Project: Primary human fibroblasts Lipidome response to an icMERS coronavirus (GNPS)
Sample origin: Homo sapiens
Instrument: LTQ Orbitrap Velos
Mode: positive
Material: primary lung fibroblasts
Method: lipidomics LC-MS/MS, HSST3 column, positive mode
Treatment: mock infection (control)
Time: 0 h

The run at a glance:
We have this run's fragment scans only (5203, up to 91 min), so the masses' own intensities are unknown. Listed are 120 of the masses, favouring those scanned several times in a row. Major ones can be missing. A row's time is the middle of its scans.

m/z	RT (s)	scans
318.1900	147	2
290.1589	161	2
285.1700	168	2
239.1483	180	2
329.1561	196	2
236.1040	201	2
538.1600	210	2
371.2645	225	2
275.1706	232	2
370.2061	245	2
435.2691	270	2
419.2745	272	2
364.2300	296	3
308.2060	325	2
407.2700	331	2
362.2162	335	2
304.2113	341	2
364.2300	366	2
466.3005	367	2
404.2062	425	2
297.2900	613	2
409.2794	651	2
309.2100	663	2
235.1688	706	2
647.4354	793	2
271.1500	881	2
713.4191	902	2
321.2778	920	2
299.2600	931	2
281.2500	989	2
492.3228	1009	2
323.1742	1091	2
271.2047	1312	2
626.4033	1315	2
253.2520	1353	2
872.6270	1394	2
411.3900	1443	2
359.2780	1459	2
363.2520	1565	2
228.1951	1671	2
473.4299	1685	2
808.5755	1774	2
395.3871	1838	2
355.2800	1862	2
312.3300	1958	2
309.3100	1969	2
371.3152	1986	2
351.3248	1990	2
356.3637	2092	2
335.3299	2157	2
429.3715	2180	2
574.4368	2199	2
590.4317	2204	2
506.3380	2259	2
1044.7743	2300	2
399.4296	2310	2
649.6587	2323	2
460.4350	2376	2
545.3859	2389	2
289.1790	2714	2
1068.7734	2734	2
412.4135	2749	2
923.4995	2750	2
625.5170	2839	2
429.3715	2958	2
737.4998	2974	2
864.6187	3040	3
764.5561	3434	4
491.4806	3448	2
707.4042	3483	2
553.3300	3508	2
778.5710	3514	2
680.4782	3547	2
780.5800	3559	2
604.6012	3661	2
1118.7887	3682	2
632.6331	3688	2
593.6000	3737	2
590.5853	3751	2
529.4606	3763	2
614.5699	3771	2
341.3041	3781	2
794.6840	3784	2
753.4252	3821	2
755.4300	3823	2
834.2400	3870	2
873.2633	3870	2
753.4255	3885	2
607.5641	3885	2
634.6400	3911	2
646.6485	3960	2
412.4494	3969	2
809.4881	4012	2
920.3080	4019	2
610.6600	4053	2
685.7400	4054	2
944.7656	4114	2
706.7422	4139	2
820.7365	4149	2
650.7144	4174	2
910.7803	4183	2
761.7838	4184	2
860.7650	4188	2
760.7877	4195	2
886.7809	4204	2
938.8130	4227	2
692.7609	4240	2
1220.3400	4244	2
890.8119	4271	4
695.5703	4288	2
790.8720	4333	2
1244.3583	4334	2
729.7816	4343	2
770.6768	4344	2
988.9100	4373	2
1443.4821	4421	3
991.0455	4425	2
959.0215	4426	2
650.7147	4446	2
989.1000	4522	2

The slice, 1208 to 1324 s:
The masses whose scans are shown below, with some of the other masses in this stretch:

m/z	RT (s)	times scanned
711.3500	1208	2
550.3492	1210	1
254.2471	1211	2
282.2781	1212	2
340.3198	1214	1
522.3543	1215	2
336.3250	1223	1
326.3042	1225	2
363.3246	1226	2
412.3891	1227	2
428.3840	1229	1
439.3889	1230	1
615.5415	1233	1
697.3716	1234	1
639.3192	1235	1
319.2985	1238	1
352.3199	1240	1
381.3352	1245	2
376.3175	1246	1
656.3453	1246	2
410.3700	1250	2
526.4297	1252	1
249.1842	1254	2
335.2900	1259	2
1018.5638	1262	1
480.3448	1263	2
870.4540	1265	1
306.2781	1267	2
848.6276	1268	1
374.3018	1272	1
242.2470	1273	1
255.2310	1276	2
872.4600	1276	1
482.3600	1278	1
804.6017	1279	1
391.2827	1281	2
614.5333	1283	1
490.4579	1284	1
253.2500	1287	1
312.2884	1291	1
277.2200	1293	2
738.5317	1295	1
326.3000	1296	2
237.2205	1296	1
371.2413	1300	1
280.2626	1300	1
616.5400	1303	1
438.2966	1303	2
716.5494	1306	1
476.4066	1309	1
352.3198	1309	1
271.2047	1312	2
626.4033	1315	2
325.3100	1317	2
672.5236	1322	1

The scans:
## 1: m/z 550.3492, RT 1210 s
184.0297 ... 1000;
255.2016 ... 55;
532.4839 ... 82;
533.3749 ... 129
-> Tentatively the lipid PC 19:1 (C27H52NO8P, [M+H]+). This scan alone may not settle the call. Estimated probability 0.59.

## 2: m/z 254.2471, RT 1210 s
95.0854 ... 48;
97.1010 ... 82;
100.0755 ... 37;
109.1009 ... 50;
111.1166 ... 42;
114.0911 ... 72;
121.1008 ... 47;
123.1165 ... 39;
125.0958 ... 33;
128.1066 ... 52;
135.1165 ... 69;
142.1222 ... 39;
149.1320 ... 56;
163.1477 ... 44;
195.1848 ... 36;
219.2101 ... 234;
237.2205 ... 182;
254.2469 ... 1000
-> C16H32NO+; most likely C16H31NO as [M+H]+. No structure assigned. Estimated probability 0.91.

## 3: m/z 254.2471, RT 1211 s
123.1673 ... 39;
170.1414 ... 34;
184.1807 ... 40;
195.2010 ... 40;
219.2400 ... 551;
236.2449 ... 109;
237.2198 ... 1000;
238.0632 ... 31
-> Mass differences fit NH3 to 237.2198. Tentative composition C16H32NO+. Estimated probability 0.86.

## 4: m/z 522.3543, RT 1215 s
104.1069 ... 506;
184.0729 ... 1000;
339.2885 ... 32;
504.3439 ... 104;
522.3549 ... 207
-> Assigned ions: 504.3439 C26H51NO6P+, 184.0729 C5H15NO4P+, 104.1069 C5H14NO+. Lipid: LPC 18:1 (C26H52NO7P, [M+H]+).

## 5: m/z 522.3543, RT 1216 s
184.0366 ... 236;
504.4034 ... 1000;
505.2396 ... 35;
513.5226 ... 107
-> Ion formula C26H53NO7P+; adduct and structure open. This scan alone may not settle the call. Much of the strong signal is not assigned to this ion.

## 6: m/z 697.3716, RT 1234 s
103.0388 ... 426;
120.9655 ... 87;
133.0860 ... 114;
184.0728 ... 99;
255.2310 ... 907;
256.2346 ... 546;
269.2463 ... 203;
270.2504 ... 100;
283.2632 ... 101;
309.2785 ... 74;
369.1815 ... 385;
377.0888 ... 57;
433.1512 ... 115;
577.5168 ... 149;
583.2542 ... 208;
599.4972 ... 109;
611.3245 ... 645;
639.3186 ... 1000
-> By mass alone: 133.0860 C6H13O3+, 103.0388 C4H7O3+.

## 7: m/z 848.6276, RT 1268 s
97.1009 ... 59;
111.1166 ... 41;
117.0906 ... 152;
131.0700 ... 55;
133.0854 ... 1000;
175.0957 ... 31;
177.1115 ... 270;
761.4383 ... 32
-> [M+NH4]+ of C42H86O15; a weak lead is CCCCCCCCCCCCCCOCCOCCOCCOCCOCCOCCOCCOCCOCCOCCOCCOCCOCCOCCO or something close to it. Estimated probability 0.51.
Structure candidates for C42H86O15 [M+NH4]+, most likely first: 0.40 CCCCCCCCCCCCCCOCCOCCOCCOCCOCCOCCOCCOCCOCCOCCOCCOCCOCCOCCO; 0.60 not listed

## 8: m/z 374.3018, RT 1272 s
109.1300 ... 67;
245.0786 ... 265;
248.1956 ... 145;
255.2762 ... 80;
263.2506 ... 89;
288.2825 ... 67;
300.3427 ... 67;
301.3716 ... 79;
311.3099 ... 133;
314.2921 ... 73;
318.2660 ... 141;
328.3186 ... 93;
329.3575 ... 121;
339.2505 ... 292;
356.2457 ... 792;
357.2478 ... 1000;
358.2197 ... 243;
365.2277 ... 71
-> Ion formula C22H41NNaO2+; adduct and structure open. Another ion of the same compound would help confirm this.

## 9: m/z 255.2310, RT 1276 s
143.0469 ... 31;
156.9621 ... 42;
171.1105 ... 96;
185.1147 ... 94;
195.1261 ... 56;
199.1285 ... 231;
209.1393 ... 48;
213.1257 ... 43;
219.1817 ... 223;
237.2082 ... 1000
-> Tentative composition C16H31O2+. Much of the strong signal is not assigned to this ion.

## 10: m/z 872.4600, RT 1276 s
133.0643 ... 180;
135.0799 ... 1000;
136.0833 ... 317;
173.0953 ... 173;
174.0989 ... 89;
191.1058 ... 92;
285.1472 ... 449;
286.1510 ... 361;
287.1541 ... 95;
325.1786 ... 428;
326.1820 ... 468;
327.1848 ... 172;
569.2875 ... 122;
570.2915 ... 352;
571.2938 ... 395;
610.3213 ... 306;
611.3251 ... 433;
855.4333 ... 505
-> Mass differences fit NH3 to 855.4333. Tentative composition C54H64NO9+. What was isolated is the M+2 isotope of that ion. Estimated probability 0.64.

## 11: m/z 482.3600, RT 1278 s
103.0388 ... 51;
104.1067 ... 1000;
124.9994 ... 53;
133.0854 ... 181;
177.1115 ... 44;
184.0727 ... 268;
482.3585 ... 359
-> Fragment formulas: 184.0727 C5H15NO4P+, 124.9994 C2H6O4P+, 104.1067 C5H14NO+, 103.0388 C4H7O3+. Tentatively the lipid LPC O-16:0 (C24H52NO6P, [M+H]+). Estimated probability 0.66.

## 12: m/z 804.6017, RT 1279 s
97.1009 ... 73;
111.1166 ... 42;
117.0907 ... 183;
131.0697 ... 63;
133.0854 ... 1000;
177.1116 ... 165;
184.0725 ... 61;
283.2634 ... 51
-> [M+NH4]+ of C40H82O14; a weak lead is CCCCCCCCCCCCCCOCCOCCOCCOCCOCCOCCOCCOCCOCCOCCOCCOCCOCCO or something close to it. Estimated probability 0.52.
Structure candidates for C40H82O14 [M+NH4]+, most likely first: 0.32 CCCCCCCCCCCCCCOCCOCCOCCOCCOCCOCCOCCOCCOCCOCCOCCOCCOCCO; 0.68 not listed

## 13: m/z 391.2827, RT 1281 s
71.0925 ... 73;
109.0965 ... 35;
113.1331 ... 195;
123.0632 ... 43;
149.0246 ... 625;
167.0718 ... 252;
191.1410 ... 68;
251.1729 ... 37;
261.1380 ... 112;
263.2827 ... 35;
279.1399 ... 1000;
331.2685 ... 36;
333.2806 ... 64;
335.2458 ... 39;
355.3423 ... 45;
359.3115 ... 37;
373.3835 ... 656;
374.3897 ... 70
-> Tentative composition C24H39O4+. Much of the strong signal is not assigned to this ion.

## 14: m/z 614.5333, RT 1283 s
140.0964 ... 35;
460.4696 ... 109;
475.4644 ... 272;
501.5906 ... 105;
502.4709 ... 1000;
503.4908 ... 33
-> Reads as inorganic or metal-containing ion. This scan alone may not settle the call. Estimated probability 0.76.

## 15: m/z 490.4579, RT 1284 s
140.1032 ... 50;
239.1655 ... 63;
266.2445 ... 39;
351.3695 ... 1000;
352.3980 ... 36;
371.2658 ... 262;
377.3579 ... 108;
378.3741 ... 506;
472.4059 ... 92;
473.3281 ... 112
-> Tentative composition C28H56N7+. This scan alone may not settle the call. Much of the strong signal is not assigned to this ion.

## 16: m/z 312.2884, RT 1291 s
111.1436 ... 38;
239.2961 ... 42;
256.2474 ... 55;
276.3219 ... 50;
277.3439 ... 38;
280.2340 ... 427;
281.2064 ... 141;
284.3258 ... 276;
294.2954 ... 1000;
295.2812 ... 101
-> Tentative composition C19H38NO2+. Much of the strong signal is not assigned to this ion.

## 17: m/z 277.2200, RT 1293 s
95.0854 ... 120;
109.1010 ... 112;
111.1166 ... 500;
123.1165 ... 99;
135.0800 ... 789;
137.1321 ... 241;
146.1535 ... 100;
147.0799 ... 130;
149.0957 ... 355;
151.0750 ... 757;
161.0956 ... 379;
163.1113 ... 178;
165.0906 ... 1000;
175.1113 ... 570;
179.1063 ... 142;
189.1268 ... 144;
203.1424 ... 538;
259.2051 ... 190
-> Not annotated.

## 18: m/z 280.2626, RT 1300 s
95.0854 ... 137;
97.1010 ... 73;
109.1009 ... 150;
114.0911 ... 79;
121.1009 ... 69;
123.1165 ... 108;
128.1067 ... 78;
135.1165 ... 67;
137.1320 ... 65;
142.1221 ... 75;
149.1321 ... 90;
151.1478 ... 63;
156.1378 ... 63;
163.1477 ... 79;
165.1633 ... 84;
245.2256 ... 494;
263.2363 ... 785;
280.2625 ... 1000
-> Mass differences fit NH3 to 263.2363, H2O + NH3 to 245.2256. Assigned product ions: 263.2363 C18H31O+, 245.2256 C18H29+, 109.1009 C8H13+. C18H34NO+; most likely C18H33NO as [M+H]+. No structure assigned. Estimated probability 0.88.

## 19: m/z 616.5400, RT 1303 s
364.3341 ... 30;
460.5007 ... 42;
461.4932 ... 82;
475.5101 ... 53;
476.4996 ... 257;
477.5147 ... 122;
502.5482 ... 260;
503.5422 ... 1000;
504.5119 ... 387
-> Reads as inorganic or metal-containing ion. Estimated probability 0.80.

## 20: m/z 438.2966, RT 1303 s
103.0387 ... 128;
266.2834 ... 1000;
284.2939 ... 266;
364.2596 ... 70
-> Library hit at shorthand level: LPE O-16:1 | C21H44NO6P | [M+H]+.

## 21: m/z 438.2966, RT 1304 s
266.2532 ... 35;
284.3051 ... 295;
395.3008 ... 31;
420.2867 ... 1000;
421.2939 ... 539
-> Mass differences fit H2O to 420.2867. Probably LPE O-16:1, C21H44NO6P, as [M+H]+. This scan alone may not settle the call. Estimated probability 0.87.

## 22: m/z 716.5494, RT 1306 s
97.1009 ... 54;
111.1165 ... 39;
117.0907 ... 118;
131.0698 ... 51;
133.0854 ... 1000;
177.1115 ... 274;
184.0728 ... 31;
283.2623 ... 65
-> [M+NH4]+ of C36H74O12; a weak lead is CCCCCCCCCCCCCCOCCOCCOCCOCCOCCOCCOCCOCCOCCOCCOCCO or something close to it. Estimated probability 0.52.
Structure candidates for C36H74O12 [M+NH4]+, most likely first: 0.45 CCCCCCCCCCCCCCOCCOCCOCCOCCOCCOCCOCCOCCOCCOCCOCCO; 0.55 not listed

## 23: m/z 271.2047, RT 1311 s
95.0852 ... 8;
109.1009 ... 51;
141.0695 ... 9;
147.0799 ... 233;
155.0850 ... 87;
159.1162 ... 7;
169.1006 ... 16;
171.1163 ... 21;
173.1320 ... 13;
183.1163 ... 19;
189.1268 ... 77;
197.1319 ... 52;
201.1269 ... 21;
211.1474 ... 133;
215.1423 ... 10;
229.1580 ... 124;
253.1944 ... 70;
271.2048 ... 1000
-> Ion formula C19H27O+; adduct and structure open. Estimated probability 1.00.
Structure candidates for C19H26O [M+H]+, most likely first: 0.07 CC(C)c1ccc2c(c1)C(=O)CC1C(C)CCCC21C (in silico); 0.05 1,1,4a-trimethyl-7-propan-2-yl-3,4-dihydro-2H-fluoren-9-ol, CC(C)c1ccc2c(c1)C(O)=C1C(C)(C)CCCC12C; 0.88 not listed

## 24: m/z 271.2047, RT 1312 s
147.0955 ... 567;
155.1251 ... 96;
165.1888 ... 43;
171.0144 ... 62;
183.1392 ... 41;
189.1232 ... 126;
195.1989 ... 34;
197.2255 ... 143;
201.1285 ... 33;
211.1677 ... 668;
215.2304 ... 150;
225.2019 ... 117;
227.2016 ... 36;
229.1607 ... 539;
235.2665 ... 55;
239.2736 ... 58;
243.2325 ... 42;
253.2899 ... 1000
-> Ion formula C19H27O+; adduct and structure open. This scan alone may not settle the call. Much of the strong signal is not assigned to this ion.

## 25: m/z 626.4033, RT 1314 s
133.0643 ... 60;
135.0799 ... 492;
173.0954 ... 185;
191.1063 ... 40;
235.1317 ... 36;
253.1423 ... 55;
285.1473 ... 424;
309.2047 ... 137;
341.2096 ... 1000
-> C37H56NO7+; most likely C37H52O7 as [M+NH4]+. No structure assigned. Estimated probability 0.95.

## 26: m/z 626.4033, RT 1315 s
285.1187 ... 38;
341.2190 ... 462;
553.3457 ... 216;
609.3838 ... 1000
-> Ion formula C37H56NO7+; adduct and structure open. This scan alone may not settle the call.

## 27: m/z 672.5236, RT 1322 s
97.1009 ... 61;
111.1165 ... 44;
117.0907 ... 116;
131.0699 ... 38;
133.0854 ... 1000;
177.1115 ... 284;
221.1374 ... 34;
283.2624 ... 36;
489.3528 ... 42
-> Fragment formulas: 177.1115 C8H17O4+, 133.0854 C6H13O3+, 117.0907 C6H13O2+, 97.1009 C7H13+. [M+NH4]+ of C34H70O11; a weak lead is CCCCCCCCCCCCCCOCCOCCOCCOCCOCCOCCOCCOCCOCCOCCO or something close to it. Estimated probability 0.52.
Structure candidates for C34H70O11 [M+NH4]+, most likely first: 0.31 CCCCCCCCCCCCCCOCCOCCOCCOCCOCCOCCOCCOCCOCCOCCO; 0.69 not listed

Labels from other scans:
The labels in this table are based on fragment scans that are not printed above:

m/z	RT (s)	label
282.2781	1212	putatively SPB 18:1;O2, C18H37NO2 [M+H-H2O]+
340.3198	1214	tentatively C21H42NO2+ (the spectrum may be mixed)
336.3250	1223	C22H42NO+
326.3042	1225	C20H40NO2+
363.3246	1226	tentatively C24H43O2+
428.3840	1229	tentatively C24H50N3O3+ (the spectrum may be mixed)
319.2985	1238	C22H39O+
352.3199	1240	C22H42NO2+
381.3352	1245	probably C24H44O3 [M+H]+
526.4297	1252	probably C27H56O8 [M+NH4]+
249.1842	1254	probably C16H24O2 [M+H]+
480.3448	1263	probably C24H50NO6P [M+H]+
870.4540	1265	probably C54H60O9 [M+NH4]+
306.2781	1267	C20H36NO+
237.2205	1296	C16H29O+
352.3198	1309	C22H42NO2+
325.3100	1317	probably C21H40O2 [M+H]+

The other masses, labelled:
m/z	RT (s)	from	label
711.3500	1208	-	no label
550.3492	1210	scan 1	tentatively PC 19:1, C27H52NO8P [M+H]+
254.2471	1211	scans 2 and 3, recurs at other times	probably C16H31NO [M+H]+ (perhaps background, or a peak's tail)
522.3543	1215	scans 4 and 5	LPC 18:1, C26H52NO7P [M+H]+
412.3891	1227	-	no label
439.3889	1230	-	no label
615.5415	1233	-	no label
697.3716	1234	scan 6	no label
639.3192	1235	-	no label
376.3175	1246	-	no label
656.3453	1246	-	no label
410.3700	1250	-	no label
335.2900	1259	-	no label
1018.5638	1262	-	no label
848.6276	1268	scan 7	tentatively CCCCCCCCCCCCCCOCCOCCOCCOCCOCCOCCOCCOCCOCCOCCOCCOCCOCCOCCO or an isomer, C42H86O15 [M+NH4]+, usually a lab contaminant
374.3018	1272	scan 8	probably C22H41NNaO2+
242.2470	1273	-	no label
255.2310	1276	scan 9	tentatively C16H31O2+ (the spectrum may be mixed)
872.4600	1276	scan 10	perhaps an isotope peak of C54H64NO9+
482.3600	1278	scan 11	tentatively LPC O-16:0, C24H52NO6P [M+H]+
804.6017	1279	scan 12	tentatively CCCCCCCCCCCCCCOCCOCCOCCOCCOCCOCCOCCOCCOCCOCCOCCOCCOCCO or an isomer, C40H82O14 [M+NH4]+, usually a lab contaminant
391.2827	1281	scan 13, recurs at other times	tentatively C24H39O4+ (the spectrum may be mixed) (perhaps background, or a peak's tail)
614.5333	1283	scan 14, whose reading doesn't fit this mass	no label
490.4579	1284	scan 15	tentatively C28H56N7+ (the spectrum may be mixed)
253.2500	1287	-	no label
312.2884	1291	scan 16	tentatively C19H38NO2+ (the spectrum may be mixed)
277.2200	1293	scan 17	no label
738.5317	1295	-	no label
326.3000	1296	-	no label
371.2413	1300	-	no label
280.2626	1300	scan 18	probably C18H33NO [M+H]+
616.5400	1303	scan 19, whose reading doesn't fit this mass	no label
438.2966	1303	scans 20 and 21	putatively LPE O-16:1, C21H44NO6P [M+H]+
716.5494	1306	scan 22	tentatively CCCCCCCCCCCCCCOCCOCCOCCOCCOCCOCCOCCOCCOCCOCCOCCO or an isomer, C36H74O12 [M+NH4]+, usually a lab contaminant
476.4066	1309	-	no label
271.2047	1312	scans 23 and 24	C19H27O+
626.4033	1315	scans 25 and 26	probably C37H52O7 [M+NH4]+
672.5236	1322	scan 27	tentatively CCCCCCCCCCCCCCOCCOCCOCCOCCOCCOCCOCCOCCOCCOCCO or an isomer, C34H70O11 [M+NH4]+, usually a lab contaminant